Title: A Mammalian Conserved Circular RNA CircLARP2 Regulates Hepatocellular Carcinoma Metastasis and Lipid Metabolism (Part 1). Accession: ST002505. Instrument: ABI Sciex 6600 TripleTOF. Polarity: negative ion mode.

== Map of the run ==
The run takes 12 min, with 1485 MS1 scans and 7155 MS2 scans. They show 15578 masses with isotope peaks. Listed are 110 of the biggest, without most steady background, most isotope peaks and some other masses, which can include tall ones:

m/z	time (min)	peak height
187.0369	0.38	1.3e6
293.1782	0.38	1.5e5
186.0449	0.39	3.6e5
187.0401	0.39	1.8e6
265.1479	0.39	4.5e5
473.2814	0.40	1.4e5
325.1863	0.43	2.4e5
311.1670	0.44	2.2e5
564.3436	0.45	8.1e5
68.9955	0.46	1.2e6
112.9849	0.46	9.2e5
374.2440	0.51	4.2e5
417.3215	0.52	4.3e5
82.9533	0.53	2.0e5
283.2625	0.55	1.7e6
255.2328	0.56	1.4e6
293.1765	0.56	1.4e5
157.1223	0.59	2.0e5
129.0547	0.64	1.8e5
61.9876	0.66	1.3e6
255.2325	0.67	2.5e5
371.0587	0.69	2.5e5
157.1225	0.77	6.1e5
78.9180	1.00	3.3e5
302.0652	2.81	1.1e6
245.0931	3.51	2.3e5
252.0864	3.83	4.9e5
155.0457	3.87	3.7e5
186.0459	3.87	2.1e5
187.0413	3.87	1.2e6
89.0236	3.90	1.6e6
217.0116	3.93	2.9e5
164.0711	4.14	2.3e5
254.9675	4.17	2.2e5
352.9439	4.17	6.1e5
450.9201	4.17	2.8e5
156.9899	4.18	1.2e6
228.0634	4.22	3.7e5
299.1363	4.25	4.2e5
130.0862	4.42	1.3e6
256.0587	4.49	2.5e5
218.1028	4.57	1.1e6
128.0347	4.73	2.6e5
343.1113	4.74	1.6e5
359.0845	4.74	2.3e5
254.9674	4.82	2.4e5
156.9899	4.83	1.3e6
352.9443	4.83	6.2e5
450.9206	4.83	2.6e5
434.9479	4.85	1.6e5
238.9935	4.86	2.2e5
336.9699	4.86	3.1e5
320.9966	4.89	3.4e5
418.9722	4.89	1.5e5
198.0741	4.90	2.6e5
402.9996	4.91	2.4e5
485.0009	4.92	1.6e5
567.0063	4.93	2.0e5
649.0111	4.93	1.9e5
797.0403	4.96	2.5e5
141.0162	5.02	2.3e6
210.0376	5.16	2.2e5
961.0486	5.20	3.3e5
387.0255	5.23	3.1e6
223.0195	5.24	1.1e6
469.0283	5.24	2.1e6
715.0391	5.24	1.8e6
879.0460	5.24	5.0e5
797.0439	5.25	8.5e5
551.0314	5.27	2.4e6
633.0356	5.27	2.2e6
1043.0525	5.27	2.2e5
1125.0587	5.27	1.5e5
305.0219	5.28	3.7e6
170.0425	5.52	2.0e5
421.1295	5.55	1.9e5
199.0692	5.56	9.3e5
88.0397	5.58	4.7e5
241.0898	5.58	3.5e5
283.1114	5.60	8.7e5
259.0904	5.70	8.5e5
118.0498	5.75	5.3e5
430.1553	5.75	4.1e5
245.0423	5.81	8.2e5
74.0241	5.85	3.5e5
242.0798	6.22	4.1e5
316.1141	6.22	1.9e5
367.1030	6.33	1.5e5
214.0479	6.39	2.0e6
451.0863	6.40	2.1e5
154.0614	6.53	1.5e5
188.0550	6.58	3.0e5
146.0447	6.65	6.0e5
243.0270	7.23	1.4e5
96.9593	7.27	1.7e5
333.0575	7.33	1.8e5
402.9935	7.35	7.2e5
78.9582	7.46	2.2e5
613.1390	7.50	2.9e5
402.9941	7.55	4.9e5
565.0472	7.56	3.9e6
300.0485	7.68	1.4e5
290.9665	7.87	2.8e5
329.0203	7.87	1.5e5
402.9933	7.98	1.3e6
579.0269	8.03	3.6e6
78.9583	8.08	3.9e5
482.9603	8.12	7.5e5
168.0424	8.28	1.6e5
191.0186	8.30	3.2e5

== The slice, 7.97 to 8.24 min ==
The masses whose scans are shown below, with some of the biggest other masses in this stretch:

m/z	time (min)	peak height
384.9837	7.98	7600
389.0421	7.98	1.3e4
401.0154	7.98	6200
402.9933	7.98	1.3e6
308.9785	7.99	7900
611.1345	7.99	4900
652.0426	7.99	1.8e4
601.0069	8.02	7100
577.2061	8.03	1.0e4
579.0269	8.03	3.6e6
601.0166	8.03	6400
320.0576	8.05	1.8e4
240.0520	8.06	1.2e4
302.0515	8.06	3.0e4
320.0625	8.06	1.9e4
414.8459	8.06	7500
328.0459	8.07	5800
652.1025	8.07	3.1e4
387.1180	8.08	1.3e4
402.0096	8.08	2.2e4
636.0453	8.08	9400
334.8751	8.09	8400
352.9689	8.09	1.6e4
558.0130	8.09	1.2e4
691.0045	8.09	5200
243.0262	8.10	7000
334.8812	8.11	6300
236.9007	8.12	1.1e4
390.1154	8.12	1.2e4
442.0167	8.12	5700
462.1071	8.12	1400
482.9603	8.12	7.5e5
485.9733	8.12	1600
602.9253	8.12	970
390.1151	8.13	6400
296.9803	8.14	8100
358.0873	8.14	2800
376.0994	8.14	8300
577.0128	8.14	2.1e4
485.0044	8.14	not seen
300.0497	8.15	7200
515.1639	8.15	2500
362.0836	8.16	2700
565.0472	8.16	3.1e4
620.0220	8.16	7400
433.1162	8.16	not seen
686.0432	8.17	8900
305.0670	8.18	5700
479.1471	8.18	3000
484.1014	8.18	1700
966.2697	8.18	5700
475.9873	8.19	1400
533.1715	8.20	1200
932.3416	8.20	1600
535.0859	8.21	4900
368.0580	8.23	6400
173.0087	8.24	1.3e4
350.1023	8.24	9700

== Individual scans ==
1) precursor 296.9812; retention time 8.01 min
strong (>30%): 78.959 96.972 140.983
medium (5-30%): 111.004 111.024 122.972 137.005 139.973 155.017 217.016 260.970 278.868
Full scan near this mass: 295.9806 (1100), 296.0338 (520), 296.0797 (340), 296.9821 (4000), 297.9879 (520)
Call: Reads as inorganic or metal-containing ion. Estimated probability 0.80.

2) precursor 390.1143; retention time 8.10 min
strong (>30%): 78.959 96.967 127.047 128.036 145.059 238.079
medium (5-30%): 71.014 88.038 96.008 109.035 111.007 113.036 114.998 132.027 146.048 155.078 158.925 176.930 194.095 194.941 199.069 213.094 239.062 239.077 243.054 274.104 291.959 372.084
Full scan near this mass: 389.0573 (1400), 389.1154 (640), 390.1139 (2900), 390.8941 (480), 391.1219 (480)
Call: Composition C14H20N3O10-; not identified further. This scan alone may not settle the call.

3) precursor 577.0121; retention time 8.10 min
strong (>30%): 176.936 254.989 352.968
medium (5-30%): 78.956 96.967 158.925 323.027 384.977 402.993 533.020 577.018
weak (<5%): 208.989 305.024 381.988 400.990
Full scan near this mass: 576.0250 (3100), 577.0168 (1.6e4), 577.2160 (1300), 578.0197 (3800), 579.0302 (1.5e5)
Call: Likely formula C15H20N2O18P2 ([M-H]-, ion C15H19N2O18P2-). Estimated probability 0.89.
Structure candidates for C15H20N2O18P2 [M-H]-, most likely first: O=CC(COP(=O)(O)OP(=O)(O)OC1OC(C(=O)O)C(O)C(O)C1O)OC(C=O)n1ccc(=O)[nH]c1=O (0.13); O=C(O)C1OC(OP(=O)(O)OP(=O)(O)OCC2OC(n3ccc(=O)[nH]c3=O)C(O)C2O)C(O)C(O)C1=O (in silico) (0.13); none of these (0.74)

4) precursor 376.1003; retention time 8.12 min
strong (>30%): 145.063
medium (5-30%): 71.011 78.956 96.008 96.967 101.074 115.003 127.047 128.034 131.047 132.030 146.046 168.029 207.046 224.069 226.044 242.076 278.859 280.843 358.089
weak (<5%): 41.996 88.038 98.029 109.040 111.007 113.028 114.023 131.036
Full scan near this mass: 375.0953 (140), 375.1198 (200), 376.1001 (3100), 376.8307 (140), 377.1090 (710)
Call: Likely formula C13H19N3O10 ([M-H]-, ion C13H18N3O10-).

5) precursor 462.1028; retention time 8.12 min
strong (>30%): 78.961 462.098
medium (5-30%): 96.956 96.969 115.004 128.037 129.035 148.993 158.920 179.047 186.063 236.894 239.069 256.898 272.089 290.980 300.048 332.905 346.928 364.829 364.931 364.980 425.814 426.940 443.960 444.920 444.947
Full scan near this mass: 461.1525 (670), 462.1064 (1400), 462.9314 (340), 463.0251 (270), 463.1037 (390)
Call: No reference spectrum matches. No confident formula. Neutral losses: C6H10O5 to 300.048. By mass alone: 115.004 C4H3O4-.

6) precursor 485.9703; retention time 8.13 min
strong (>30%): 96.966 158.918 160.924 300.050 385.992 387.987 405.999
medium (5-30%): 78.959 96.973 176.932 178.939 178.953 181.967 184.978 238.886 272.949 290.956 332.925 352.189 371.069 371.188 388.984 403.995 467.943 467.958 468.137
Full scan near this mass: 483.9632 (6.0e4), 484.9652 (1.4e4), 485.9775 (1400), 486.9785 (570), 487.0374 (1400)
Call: Reads as inorganic or metal-containing ion. Estimated probability 0.65.

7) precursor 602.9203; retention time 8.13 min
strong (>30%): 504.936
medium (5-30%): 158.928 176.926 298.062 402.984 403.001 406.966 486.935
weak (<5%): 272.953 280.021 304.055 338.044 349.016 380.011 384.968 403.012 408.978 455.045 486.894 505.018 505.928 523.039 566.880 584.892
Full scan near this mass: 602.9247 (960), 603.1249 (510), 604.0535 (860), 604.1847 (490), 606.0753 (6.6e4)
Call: Reads as inorganic or metal-containing ion. Estimated probability 0.65. The spectrum may be mixed.

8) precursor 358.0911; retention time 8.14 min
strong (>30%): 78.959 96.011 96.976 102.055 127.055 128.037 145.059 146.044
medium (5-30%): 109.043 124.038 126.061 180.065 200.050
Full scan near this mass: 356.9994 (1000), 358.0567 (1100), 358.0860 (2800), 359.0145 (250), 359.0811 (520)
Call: Ion formula probably C13H16N3O9-. This ion alone may not settle the call.

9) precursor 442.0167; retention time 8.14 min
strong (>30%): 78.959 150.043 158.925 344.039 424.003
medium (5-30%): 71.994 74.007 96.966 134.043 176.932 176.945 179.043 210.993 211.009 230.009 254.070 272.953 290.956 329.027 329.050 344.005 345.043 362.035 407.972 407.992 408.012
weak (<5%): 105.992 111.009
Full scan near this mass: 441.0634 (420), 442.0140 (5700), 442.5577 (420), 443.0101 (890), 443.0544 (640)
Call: [M-H]- of C10H15N5O11P2, probably Guanosine diphosphate, Nc1nc(=O)c2ncn(C3OC(COP(=O)(O)OP(=O)(O)O)C(O)C3O)c2[nH]1. Estimated probability 0.78. Likely class: Purine nucleotides.
Structure candidates for C10H15N5O11P2 [M-H]-, most likely first: Guanosine diphosphate, Nc1nc(=O)c2ncn(C3OC(COP(=O)(O)OP(=O)(O)O)C(O)C3O)c2[nH]1 (0.78); none of these (0.22)

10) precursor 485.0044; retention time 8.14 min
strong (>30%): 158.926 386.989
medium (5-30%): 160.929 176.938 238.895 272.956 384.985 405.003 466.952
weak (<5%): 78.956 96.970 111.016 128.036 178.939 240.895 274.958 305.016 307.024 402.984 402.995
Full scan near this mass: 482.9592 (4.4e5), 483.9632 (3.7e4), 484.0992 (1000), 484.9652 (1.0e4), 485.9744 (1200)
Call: Reads as inorganic or metal-containing ion. Estimated probability 0.65.

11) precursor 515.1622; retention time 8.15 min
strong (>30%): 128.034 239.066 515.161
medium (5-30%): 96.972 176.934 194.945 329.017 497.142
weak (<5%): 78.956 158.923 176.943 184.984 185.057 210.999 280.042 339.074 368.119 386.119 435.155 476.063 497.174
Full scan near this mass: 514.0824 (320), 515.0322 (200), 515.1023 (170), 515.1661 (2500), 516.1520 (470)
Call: Likely formula C20H28N4O12 ([M-H]-, ion C20H27N4O12-). This scan alone may not settle the call. Estimated probability 0.80.
Structure candidates for C20H28N4O12 [M-H]-, most likely first: O=C(O)CCC(NC(=O)C(CCC(=O)O)NC(=O)C(CCC(=O)O)NC(=O)C1CCC(=O)N1)C(=O)O (in silico) (0.10); O=C(O)CCC1NC(=O)C(CCC(=O)O)NC(=O)C(CCC(=O)O)NC(=O)C(CCC(=O)O)NC1=O (in silico) (0.05); none of these (0.85)

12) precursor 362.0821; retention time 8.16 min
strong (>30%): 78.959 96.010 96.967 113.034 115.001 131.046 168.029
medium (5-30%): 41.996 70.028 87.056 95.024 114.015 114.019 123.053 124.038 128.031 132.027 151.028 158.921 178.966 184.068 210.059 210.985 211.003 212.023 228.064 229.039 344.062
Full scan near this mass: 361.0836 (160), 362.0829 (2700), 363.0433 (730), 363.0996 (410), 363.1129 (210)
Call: Likely formula C12H17N3O10 ([M-H]-, ion C12H16N3O10-). This scan alone may not settle the call. Estimated probability 0.90.
Structure candidates for C12H17N3O10 [M-H]-, most likely first: Asp-Asp-Asp, NC(CC(=O)O)C(=O)NC(CC(=O)O)C(=O)NC(CC(=O)O)C(=O)O (0.41); none of these (0.59)

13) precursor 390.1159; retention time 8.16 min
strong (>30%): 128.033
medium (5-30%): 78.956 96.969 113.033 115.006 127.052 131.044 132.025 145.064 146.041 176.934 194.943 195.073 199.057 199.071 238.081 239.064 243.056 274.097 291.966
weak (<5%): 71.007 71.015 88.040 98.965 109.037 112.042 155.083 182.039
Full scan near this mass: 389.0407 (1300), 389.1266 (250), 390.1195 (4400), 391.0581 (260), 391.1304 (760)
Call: Assigned product ions: 199.071 C8H11N2O4-, 199.057 C4H11N2O7-, 127.052 C5H7N2O2-, 88.040 C3H6NO2-. Ion formula probably C14H20N3O10-.

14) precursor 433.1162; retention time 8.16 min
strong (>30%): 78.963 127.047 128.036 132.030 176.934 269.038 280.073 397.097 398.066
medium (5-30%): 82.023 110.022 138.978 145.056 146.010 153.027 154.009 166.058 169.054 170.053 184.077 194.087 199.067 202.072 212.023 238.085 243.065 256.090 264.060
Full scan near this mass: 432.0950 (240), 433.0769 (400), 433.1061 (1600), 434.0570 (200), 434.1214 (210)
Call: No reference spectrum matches. No confident formula. Neutral losses: 2 H2O to 397.097. By mass alone: 128.036 C5H6NO3-.

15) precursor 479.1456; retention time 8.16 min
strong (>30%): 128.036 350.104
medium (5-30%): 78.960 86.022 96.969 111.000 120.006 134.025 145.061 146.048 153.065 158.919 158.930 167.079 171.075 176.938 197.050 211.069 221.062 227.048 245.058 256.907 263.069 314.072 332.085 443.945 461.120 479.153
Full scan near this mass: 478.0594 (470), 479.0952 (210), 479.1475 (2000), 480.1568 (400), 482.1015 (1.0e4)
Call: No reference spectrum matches. No confident formula. Neutral losses: C5H7NO3 to 350.104. By mass alone: 145.061 C5H9N2O3-, 128.036 C5H6NO3-.

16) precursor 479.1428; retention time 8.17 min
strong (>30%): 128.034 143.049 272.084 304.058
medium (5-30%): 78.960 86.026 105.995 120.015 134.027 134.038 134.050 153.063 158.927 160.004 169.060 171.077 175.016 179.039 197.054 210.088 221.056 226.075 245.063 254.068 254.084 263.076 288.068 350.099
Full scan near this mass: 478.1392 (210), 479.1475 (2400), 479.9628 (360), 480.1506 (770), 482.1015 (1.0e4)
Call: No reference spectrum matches. No confident formula. Neutral losses: C5H7NO3 to 350.099.

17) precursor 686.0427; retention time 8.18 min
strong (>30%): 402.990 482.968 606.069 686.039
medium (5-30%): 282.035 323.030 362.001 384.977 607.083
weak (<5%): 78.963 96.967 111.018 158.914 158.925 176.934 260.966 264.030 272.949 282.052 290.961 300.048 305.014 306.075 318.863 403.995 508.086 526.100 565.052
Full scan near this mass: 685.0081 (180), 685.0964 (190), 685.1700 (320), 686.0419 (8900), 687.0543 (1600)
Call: Likely formula C17H28N3O20P3 ([M-H]-, ion C17H27N3O20P3-). Estimated probability 0.91. Likely class: Pyrimidine nucleotides. This scan alone may not settle the call.
Structure candidates for C17H28N3O20P3 [M-H]-, most likely first: CC(=O)NC1C(OP(=O)(O)OP(=O)(O)OCC2OC(n3ccc(=O)[nH]c3=O)C(O)C2O)OC(CO)C(O)C1OP(=O)(O)O (0.14); CC(=O)NC1C(OP(=O)(O)OP(=O)(O)OP(=O)(O)OCC2OC(n3ccc(=O)[nH]c3=O)C(O)C2O)OC(CO)C(O)C1O (in silico) (0.14); CC(=O)NC1C(OP(=O)(O)OP(=O)(O)OCC2OC(n3ccc(=O)[nH]c3=O)C(O)C2O)OC(COP(=O)(O)O)C(O)C1O (0.06); none of these (0.66)

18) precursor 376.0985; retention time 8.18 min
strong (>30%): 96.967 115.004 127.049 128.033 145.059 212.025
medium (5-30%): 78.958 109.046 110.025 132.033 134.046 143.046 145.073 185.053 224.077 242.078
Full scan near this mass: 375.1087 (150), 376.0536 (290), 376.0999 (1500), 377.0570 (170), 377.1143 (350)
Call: Ion formula probably C13H18N3O10-.

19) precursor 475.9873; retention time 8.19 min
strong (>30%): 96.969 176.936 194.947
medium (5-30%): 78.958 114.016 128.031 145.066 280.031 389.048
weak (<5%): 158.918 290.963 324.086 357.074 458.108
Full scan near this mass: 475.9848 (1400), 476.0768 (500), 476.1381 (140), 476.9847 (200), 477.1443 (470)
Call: Reads as inorganic or metal-containing ion. Estimated probability 0.80.

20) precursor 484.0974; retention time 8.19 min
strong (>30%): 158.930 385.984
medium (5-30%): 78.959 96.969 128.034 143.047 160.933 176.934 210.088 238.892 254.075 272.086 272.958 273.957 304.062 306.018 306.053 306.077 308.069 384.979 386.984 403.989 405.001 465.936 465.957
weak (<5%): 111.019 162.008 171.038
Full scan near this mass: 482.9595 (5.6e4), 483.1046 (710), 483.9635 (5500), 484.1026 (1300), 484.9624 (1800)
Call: Reads as inorganic or metal-containing ion. Estimated probability 0.80.

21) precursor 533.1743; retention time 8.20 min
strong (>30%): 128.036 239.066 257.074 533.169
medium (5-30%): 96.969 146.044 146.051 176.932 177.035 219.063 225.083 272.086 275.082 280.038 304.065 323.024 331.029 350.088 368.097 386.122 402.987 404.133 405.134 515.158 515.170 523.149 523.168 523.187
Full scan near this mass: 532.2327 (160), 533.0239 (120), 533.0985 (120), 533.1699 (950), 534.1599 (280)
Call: Ion formula probably C20H29N4O13-. Estimated probability 0.58.
Structure candidates for C20H30N4O13 [M-H]-, most likely first: NC(CCC(=O)O)C(=O)NC(CCC(=O)O)C(=O)NC(CCC(=O)O)C(=O)NC(CCC(=O)O)C(=O)O (in silico) (0.05); NC(CCC(=O)NC(CCC(=O)NC(CCC(=O)NC(CCC(=O)O)C(=O)O)C(=O)O)C(=O)O)C(=O)O (in silico) (0.05); NC(CCC(=O)NC(CCC(=O)NC(CCC(=O)O)C(=O)NC(CCC(=O)O)C(=O)O)C(=O)O)C(=O)O (0.04); none of these (0.86)

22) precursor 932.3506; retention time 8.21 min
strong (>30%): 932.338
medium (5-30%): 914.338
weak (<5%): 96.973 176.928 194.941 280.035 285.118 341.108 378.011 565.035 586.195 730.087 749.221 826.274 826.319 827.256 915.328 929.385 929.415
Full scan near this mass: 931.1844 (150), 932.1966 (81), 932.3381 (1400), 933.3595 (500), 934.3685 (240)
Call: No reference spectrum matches. No confident formula. Neutral losses: NH3 to 915.328, H2O to 914.338.

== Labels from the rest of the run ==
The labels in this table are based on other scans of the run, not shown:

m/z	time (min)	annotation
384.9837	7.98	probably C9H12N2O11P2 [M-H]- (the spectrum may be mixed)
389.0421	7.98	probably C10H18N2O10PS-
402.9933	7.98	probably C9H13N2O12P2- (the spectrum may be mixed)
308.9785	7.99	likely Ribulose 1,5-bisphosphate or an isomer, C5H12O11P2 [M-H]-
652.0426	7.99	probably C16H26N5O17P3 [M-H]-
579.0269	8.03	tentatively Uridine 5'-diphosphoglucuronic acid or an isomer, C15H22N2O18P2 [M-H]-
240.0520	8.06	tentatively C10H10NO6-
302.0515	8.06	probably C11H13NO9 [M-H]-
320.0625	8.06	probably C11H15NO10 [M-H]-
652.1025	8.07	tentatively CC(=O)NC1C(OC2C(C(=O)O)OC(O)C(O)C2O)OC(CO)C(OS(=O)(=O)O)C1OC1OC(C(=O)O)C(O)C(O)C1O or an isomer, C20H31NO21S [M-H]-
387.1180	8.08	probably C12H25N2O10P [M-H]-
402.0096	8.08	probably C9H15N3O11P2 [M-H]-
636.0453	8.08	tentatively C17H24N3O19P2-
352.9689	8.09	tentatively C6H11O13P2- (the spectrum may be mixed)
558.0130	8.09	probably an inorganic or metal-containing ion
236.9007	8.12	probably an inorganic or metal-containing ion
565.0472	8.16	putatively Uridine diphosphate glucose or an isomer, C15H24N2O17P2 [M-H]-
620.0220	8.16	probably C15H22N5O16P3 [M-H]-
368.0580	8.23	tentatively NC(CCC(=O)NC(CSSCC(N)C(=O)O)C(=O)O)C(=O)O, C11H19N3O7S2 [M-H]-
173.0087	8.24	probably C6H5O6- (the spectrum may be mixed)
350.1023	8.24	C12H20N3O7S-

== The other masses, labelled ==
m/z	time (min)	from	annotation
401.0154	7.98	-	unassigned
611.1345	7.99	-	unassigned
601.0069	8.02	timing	probably [M+Na-2H]- of the molecule that gives 579.0269 (tentatively Uridine 5'-diphosphoglucuronic acid or an isomer)
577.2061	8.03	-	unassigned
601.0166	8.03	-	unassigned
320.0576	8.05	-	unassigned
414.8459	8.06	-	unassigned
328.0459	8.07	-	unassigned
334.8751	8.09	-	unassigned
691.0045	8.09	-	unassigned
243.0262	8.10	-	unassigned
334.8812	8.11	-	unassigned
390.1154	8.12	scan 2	probably C14H20N3O10-
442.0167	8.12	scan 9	likely Guanosine diphosphate, C10H15N5O11P2 [M-H]-
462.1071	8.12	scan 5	unassigned
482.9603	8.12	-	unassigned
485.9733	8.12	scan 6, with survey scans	probably an isotope peak of 482.9603
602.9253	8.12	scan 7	probably an inorganic or metal-containing ion
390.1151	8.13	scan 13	tentatively C14H20N3O10-
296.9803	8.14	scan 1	probably an inorganic or metal-containing ion
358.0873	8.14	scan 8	tentatively C13H16N3O9-
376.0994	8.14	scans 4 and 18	probably C13H19N3O10 [M-H]-
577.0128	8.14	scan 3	probably C15H20N2O18P2 [M-H]-
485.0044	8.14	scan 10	probably an inorganic or metal-containing ion (not in the survey scan, so doubtful)
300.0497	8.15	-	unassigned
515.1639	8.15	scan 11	probably C20H28N4O12 [M-H]-
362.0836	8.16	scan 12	probably C12H17N3O10 [M-H]-
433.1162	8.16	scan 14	unassigned
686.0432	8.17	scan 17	probably C17H28N3O20P3 [M-H]-
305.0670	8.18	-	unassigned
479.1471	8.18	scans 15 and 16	unassigned
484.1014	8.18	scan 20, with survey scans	probably an isotope peak of 482.1008
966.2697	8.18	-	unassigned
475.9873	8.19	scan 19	probably an inorganic or metal-containing ion
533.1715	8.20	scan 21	tentatively C20H29N4O13-
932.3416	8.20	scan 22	unassigned
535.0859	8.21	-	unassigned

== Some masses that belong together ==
- At 8.03 min, 2 masses probably come from one molecule, tentatively Uridine 5'-diphosphoglucuronic acid or an isomer (C15H22N2O18P2): 579.0269 [M-H]- and 601.0069 [M+Na-2H]-.